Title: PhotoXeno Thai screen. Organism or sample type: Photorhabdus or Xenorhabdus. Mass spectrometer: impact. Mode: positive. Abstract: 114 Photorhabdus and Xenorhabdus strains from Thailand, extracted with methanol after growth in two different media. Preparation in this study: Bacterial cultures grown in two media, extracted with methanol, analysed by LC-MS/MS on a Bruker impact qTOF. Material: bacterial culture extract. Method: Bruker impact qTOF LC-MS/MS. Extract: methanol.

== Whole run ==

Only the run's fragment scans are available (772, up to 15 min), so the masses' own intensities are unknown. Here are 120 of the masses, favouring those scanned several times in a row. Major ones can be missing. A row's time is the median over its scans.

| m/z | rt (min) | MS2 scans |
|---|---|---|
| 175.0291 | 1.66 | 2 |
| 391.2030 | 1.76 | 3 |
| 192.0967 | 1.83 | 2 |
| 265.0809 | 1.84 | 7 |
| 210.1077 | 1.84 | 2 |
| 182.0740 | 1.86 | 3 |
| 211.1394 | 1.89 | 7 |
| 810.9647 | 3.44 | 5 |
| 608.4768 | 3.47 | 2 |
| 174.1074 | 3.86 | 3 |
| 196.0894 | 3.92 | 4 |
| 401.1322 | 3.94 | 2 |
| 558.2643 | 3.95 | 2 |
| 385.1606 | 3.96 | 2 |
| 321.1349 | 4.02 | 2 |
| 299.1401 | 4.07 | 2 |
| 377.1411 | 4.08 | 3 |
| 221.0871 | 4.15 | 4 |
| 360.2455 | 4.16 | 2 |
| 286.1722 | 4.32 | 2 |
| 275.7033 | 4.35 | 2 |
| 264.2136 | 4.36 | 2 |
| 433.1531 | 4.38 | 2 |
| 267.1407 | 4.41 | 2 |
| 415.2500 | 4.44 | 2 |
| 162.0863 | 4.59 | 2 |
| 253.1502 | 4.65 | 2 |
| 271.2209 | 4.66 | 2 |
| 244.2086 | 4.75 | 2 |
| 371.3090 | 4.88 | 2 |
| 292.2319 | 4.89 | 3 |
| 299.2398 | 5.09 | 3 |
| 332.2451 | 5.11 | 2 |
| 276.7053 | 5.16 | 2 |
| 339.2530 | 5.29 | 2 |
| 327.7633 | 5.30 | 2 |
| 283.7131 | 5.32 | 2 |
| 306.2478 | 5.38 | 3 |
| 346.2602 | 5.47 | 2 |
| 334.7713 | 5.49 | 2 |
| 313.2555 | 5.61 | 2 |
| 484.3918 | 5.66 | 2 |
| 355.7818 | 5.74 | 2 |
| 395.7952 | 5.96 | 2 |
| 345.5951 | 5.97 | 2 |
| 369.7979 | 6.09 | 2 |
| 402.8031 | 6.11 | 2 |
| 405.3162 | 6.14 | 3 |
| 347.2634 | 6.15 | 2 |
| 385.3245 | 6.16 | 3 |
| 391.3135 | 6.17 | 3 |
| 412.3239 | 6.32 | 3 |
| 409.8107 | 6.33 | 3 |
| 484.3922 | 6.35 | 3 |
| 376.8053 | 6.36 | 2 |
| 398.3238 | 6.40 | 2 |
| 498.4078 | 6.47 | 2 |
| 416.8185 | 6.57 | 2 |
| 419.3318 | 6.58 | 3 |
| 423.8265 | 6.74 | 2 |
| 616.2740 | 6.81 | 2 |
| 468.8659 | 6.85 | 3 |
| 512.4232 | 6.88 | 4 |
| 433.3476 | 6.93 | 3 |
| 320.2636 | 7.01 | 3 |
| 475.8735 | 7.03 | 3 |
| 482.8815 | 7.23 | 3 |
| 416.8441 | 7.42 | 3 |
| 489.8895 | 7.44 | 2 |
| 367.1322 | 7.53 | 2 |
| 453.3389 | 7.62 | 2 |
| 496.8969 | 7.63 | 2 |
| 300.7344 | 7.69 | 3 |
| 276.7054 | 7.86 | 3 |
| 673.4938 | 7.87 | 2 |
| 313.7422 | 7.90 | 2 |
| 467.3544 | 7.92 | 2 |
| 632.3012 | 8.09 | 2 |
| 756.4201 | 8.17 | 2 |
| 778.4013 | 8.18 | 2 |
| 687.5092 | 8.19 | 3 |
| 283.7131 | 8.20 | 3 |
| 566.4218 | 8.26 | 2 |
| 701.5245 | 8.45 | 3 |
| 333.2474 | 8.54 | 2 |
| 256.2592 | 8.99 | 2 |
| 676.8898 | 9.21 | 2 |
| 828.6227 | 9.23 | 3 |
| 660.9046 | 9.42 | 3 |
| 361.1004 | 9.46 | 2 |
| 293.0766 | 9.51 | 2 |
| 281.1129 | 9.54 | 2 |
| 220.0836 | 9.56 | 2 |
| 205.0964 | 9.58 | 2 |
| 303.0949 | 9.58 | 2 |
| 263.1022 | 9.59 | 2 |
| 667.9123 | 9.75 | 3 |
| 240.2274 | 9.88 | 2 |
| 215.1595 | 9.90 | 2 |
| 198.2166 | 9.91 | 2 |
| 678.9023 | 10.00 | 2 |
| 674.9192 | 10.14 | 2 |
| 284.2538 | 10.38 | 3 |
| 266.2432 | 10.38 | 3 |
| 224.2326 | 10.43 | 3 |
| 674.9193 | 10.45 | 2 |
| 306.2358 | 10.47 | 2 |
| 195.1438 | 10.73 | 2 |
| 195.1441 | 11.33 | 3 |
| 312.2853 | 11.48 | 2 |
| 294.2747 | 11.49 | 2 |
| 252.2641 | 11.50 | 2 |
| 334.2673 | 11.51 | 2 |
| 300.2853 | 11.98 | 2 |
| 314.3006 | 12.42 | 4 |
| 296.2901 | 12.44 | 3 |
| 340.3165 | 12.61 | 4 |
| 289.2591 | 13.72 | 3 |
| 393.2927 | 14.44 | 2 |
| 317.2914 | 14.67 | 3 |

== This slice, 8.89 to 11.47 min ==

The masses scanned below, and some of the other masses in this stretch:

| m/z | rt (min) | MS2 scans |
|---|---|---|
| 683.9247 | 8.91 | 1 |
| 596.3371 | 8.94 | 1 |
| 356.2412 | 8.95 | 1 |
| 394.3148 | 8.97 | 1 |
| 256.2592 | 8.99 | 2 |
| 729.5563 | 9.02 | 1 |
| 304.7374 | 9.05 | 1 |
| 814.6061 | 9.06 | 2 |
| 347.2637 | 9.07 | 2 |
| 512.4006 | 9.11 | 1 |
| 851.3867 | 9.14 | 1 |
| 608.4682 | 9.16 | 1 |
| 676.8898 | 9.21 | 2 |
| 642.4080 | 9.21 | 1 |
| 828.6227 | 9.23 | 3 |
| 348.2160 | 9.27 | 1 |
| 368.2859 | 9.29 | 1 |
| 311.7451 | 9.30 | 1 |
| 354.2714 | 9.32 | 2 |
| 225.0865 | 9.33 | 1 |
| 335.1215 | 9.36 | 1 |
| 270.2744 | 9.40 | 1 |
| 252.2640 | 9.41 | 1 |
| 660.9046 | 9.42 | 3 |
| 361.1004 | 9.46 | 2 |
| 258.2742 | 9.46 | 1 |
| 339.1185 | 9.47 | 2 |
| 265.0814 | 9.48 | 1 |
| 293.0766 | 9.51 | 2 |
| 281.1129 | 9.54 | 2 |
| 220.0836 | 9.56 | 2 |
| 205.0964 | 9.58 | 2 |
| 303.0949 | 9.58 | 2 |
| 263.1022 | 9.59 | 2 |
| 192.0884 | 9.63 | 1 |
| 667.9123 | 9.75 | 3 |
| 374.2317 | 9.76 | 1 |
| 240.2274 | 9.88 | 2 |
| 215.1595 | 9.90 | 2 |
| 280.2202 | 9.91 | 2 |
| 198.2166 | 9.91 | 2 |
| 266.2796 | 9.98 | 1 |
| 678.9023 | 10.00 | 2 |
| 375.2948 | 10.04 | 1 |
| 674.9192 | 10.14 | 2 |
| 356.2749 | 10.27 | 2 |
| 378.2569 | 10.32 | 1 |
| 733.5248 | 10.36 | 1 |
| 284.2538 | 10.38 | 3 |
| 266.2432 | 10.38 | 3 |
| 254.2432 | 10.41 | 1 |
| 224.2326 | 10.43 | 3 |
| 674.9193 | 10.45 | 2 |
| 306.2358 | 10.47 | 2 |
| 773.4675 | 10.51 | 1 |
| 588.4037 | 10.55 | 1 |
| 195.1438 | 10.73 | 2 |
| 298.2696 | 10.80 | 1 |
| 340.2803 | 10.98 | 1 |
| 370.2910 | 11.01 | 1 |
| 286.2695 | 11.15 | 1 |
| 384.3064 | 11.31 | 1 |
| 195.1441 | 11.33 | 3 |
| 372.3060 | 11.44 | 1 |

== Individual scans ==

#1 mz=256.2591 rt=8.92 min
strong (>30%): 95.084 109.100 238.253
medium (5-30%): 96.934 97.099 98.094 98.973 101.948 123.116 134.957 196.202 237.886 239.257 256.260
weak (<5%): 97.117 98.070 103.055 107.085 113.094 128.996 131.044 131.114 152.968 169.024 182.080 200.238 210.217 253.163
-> Best ion formula, uncertain: C16H34NO+. Another ion of the same compound would help confirm this.

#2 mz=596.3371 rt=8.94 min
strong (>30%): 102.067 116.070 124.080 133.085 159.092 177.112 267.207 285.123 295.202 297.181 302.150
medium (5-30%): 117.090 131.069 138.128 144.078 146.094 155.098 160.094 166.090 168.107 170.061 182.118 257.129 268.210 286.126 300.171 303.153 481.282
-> Small ions: 138.128 C9H16N+, 116.070 C5H10NO2+.

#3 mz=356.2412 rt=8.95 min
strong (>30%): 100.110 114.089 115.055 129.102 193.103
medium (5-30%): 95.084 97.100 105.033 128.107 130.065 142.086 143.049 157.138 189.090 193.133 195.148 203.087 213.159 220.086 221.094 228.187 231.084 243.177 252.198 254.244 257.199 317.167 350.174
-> Best ion formula, uncertain: C19H34NO5+. Another ion of the same compound would help confirm this.

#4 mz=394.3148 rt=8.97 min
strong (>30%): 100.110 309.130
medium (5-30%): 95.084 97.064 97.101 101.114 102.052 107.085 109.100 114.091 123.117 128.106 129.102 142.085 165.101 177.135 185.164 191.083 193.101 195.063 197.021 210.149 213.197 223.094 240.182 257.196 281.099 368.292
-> Small ions: 123.117 C9H15+, 100.110 C6H14N+, 97.101 C7H13+.

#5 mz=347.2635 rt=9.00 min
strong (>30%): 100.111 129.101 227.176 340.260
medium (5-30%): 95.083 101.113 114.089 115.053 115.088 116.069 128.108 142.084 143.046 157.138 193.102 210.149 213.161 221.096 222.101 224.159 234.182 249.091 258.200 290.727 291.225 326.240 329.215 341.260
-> Small ions: 116.069 C5H10NO2+, 115.088 C5H11N2O+, 100.111 C6H14N+.

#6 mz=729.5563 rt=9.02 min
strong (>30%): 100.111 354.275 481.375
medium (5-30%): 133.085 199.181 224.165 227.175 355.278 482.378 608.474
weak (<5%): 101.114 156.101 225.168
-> Ion C41H73N6O5+, likely [M+H]+ of C41H72N6O5; structure open. Likely class: Carboxylic acids and derivatives.
Structure candidates for C41H72N6O5 [M+H]+, most likely first: CNC(CC(C)C)C(=O)N(C)C(CC(C)C)C(=O)NC(C(=O)N(C)C(CC(C)C)C(=O)N(C)C(CC(C)C)C(=O)NCCc1ccccc1)C(C)C 6% | CNC(CC(C)C)C(=O)NC(C(=O)N(C)C(CC(C)C)C(=O)N(C)C(CC(C)C)C(=O)N(C)C(CC(C)C)C(=O)NCCc1ccccc1)C(C)C (in silico) 6% | other 88%

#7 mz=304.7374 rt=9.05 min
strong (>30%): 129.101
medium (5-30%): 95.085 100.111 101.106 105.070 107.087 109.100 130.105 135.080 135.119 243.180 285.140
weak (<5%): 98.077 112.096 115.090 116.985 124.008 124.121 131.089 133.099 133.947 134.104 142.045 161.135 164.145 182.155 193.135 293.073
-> Small ions: 101.106 C5H13N2+, 100.111 C6H14N+.

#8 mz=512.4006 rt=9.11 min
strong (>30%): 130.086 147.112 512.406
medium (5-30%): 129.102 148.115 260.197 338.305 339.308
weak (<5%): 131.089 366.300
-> Ion C28H54N3O5+, likely [M+H]+ of C28H53N3O5; structure open.

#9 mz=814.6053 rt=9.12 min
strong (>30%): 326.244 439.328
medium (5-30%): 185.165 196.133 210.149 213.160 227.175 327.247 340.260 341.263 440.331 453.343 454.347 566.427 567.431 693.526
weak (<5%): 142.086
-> Best ion formula, uncertain: C45H80N7O6+.

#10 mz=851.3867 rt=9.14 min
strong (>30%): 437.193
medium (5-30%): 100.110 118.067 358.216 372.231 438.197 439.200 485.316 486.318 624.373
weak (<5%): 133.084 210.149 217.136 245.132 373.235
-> Best ion formula, uncertain: C48H60NaO12+. This scan alone may not settle the call.

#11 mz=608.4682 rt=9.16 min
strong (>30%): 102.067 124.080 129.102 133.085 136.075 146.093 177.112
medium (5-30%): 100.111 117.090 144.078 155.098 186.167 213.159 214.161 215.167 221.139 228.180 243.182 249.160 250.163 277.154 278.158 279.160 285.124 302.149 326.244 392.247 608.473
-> Small ions: 100.111 C6H14N+.

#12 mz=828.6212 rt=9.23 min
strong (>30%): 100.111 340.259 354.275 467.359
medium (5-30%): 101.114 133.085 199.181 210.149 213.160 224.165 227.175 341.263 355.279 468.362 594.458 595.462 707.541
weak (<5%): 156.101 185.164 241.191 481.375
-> Best ion formula, uncertain: C46H82N7O6+.

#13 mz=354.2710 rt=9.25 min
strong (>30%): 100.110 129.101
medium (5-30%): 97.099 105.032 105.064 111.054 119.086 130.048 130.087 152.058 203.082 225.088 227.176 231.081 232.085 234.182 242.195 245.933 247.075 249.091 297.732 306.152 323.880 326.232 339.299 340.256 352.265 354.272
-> Small ions: 100.110 C6H14N+, 97.099 C7H13+. Tentative formulas, best first: C19H36N3O3+ 0.12.

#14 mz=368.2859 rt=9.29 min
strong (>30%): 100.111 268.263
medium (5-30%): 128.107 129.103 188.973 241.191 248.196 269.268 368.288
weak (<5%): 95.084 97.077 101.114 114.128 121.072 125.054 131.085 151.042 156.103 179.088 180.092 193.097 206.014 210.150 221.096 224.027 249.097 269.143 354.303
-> Small ions: 100.111 C6H14N+. Tentative formulas, best first: C20H38N3O3+ 0.08.

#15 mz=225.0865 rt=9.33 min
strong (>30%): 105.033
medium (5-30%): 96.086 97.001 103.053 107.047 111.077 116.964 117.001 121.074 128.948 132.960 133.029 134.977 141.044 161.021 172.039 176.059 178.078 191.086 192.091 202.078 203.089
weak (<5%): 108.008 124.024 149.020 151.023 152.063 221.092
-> Tentative formulas, best first: C10H13N2O4+ 0.41.

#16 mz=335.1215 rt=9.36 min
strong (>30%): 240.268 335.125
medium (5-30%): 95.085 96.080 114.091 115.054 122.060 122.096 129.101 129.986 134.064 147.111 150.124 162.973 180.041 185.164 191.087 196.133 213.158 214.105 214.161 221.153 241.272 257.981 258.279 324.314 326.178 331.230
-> Best ion formula, uncertain: C16H19N2O6+. This scan alone may not settle the call.

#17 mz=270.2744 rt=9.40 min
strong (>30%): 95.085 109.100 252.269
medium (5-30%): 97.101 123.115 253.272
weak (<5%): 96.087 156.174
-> Best ion formula, uncertain: C17H36NO+. This scan alone may not settle the call.

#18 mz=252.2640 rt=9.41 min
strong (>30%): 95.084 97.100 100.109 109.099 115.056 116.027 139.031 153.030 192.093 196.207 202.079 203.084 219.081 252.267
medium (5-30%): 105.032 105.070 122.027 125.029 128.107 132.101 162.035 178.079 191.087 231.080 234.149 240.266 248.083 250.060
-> Small ions: 97.100 C7H13+.

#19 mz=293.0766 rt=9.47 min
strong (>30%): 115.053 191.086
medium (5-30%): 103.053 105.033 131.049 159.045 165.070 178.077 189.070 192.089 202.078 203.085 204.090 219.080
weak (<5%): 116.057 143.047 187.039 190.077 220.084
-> Ion C18H13O4+, likely [M+H]+ of C18H12O4; structure open. This scan alone may not settle the call.
Structure candidates for C18H12O4 [M+H]+, most likely first: O=C1OC(=O)C2C1C1OC2(c2ccccc2)c2ccccc21 12% | Ralfuranone I, O=C(O)C1=C(c2ccccc2)C(=Cc2ccccc2)C(=O)O1 10% | 3,6-diphenylcyclohexane-1,2,4,5-tetrone, O=C1C(=O)C(c2ccccc2)C(=O)C(=O)C1c1ccccc1 3% | other 75%

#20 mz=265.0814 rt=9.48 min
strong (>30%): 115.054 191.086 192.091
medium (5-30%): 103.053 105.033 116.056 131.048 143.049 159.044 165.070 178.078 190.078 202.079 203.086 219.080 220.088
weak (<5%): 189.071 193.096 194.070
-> Ion C17H13O3+, likely [M+H]+ of C17H12O3; structure open.
Structure candidates, most likely first: Ralfuranone J, O=C1OC(O)C(c2ccccc2)=C1C(O)c1ccccc1 as [M+H-H2O]+ 5% | O=C1OC(=O)C(c2ccccc2)=C1Cc1ccccc1 as [M+H]+ 4% | 4,5-diphenylfuran-3-carboxylic acid, O=C(O)c1coc(-c2ccccc2)c1-c1ccccc1 as [M+H]+ 3% | other 88%

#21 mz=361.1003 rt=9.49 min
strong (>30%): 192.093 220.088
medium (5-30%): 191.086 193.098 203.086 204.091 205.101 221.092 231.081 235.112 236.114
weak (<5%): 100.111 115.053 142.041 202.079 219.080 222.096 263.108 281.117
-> Ion C20H18NaO5+, likely [M+Na]+ of C20H18O5; structure open. Another ion of the same compound would help confirm this.

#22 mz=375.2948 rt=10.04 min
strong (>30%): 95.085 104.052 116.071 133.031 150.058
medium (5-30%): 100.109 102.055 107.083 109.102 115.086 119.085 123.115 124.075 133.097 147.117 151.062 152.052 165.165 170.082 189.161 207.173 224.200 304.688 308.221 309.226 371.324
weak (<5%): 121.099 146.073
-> Small ions: 165.165 C12H21+, 116.071 C5H10NO2+, 115.086 C5H11N2O+, 109.102 C8H13+, 102.055 C4H8NO2+.

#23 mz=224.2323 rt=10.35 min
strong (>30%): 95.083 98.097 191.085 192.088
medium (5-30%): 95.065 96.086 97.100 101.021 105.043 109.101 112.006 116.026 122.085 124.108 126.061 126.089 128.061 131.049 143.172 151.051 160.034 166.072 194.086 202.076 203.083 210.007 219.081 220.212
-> Not annotated.

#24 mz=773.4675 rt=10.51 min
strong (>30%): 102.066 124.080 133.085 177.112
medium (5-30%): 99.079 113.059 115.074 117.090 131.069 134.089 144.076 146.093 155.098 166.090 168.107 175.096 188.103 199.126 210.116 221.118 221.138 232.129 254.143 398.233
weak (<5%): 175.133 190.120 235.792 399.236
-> Best ion formula, uncertain: C38H74N2NaO8S2+. This scan alone may not settle the call.

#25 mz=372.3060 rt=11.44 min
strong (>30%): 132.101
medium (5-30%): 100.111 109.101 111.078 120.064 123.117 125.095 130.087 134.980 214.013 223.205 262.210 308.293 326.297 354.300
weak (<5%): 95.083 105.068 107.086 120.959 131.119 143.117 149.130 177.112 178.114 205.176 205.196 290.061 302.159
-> Neutral losses: CH2O2 + H2O to 308.293. Best ion formula, uncertain: C21H42NO4+. Likely class: Carboxylic acids and derivatives.

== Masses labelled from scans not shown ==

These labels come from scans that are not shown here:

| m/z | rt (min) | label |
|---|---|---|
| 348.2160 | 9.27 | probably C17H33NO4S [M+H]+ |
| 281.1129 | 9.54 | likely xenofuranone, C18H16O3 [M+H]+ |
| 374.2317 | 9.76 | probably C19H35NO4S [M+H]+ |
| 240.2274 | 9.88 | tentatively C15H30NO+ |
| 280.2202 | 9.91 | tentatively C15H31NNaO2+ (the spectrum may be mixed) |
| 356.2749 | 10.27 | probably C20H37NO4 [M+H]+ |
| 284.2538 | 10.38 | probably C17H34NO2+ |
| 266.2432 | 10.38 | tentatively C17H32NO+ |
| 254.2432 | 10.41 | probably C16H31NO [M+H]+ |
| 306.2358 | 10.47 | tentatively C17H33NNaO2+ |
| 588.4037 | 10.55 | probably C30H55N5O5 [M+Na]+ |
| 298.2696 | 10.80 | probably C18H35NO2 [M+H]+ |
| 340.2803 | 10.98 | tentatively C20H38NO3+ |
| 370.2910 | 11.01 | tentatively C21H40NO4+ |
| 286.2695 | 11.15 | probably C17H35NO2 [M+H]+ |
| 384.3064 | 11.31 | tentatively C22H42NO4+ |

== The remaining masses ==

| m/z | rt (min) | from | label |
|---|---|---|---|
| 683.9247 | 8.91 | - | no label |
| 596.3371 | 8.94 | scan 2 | no label |
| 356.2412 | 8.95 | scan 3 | tentatively C19H34NO5+ |
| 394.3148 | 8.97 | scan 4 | no label |
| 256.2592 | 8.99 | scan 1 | tentatively C16H34NO+ |
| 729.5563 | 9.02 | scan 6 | probably C41H72N6O5 [M+H]+ |
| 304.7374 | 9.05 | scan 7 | no label |
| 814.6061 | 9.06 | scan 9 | tentatively C45H80N7O6+ |
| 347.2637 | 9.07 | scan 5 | no label |
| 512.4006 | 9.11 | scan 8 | probably C28H53N3O5 [M+H]+ |
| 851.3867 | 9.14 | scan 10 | tentatively C48H60NaO12+ |
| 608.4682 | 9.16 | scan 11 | no label |
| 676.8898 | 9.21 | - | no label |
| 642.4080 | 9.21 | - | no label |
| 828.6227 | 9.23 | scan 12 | tentatively C46H82N7O6+ |
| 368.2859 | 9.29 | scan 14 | no label |
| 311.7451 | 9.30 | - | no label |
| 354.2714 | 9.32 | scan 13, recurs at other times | no label (perhaps background, or a peak's tail) |
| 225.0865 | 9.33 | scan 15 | no label |
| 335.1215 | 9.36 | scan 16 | tentatively C16H19N2O6+ |
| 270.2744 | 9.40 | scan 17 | tentatively C17H36NO+ |
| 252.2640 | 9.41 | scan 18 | no label |
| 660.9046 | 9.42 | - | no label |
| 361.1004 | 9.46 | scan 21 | probably C20H18O5 [M+Na]+ |
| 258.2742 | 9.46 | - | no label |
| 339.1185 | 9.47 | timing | probably [M+H]+ of the molecule that gives 361.1004 (C20H18O5) |
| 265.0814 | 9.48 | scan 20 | probably C17H12O3 [M+H]+ |
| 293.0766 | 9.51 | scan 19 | probably C18H12O4 [M+H]+ |
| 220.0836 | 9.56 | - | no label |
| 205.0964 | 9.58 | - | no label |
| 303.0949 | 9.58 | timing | probably [M+Na]+ of the molecule that gives 281.1129 (likely xenofuranone) |
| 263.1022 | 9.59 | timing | probably [M+H-H2O]+ of the molecule that gives 281.1129 (likely xenofuranone) |
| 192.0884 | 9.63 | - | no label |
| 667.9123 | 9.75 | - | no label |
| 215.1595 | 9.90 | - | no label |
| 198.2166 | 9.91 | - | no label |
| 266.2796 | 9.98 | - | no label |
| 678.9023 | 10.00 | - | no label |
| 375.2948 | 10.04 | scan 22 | no label |
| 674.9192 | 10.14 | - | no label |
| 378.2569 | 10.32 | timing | probably [M+Na]+ of the molecule that gives 356.2749 (C20H37NO4) |
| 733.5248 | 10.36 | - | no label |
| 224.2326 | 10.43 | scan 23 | no label |
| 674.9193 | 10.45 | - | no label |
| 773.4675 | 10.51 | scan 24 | tentatively C38H74N2NaO8S2+ |
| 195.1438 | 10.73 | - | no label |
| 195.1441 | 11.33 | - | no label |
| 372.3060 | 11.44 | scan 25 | tentatively C21H42NO4+ |

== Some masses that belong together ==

- At 9.46 min, 2 masses probably come from one molecule, C20H18O5: 361.1004 [M+Na]+ and 339.1185 [M+H]+.
- At 9.54 min, 3 masses probably come from one molecule, likely xenofuranone (C18H16O3): 281.1129 [M+H]+, 303.0949 [M+Na]+ and 263.1022 [M+H-H2O]+.
- At 10.27 min, 2 masses probably come from one molecule, C20H37NO4: 356.2749 [M+H]+ and 378.2569 [M+Na]+.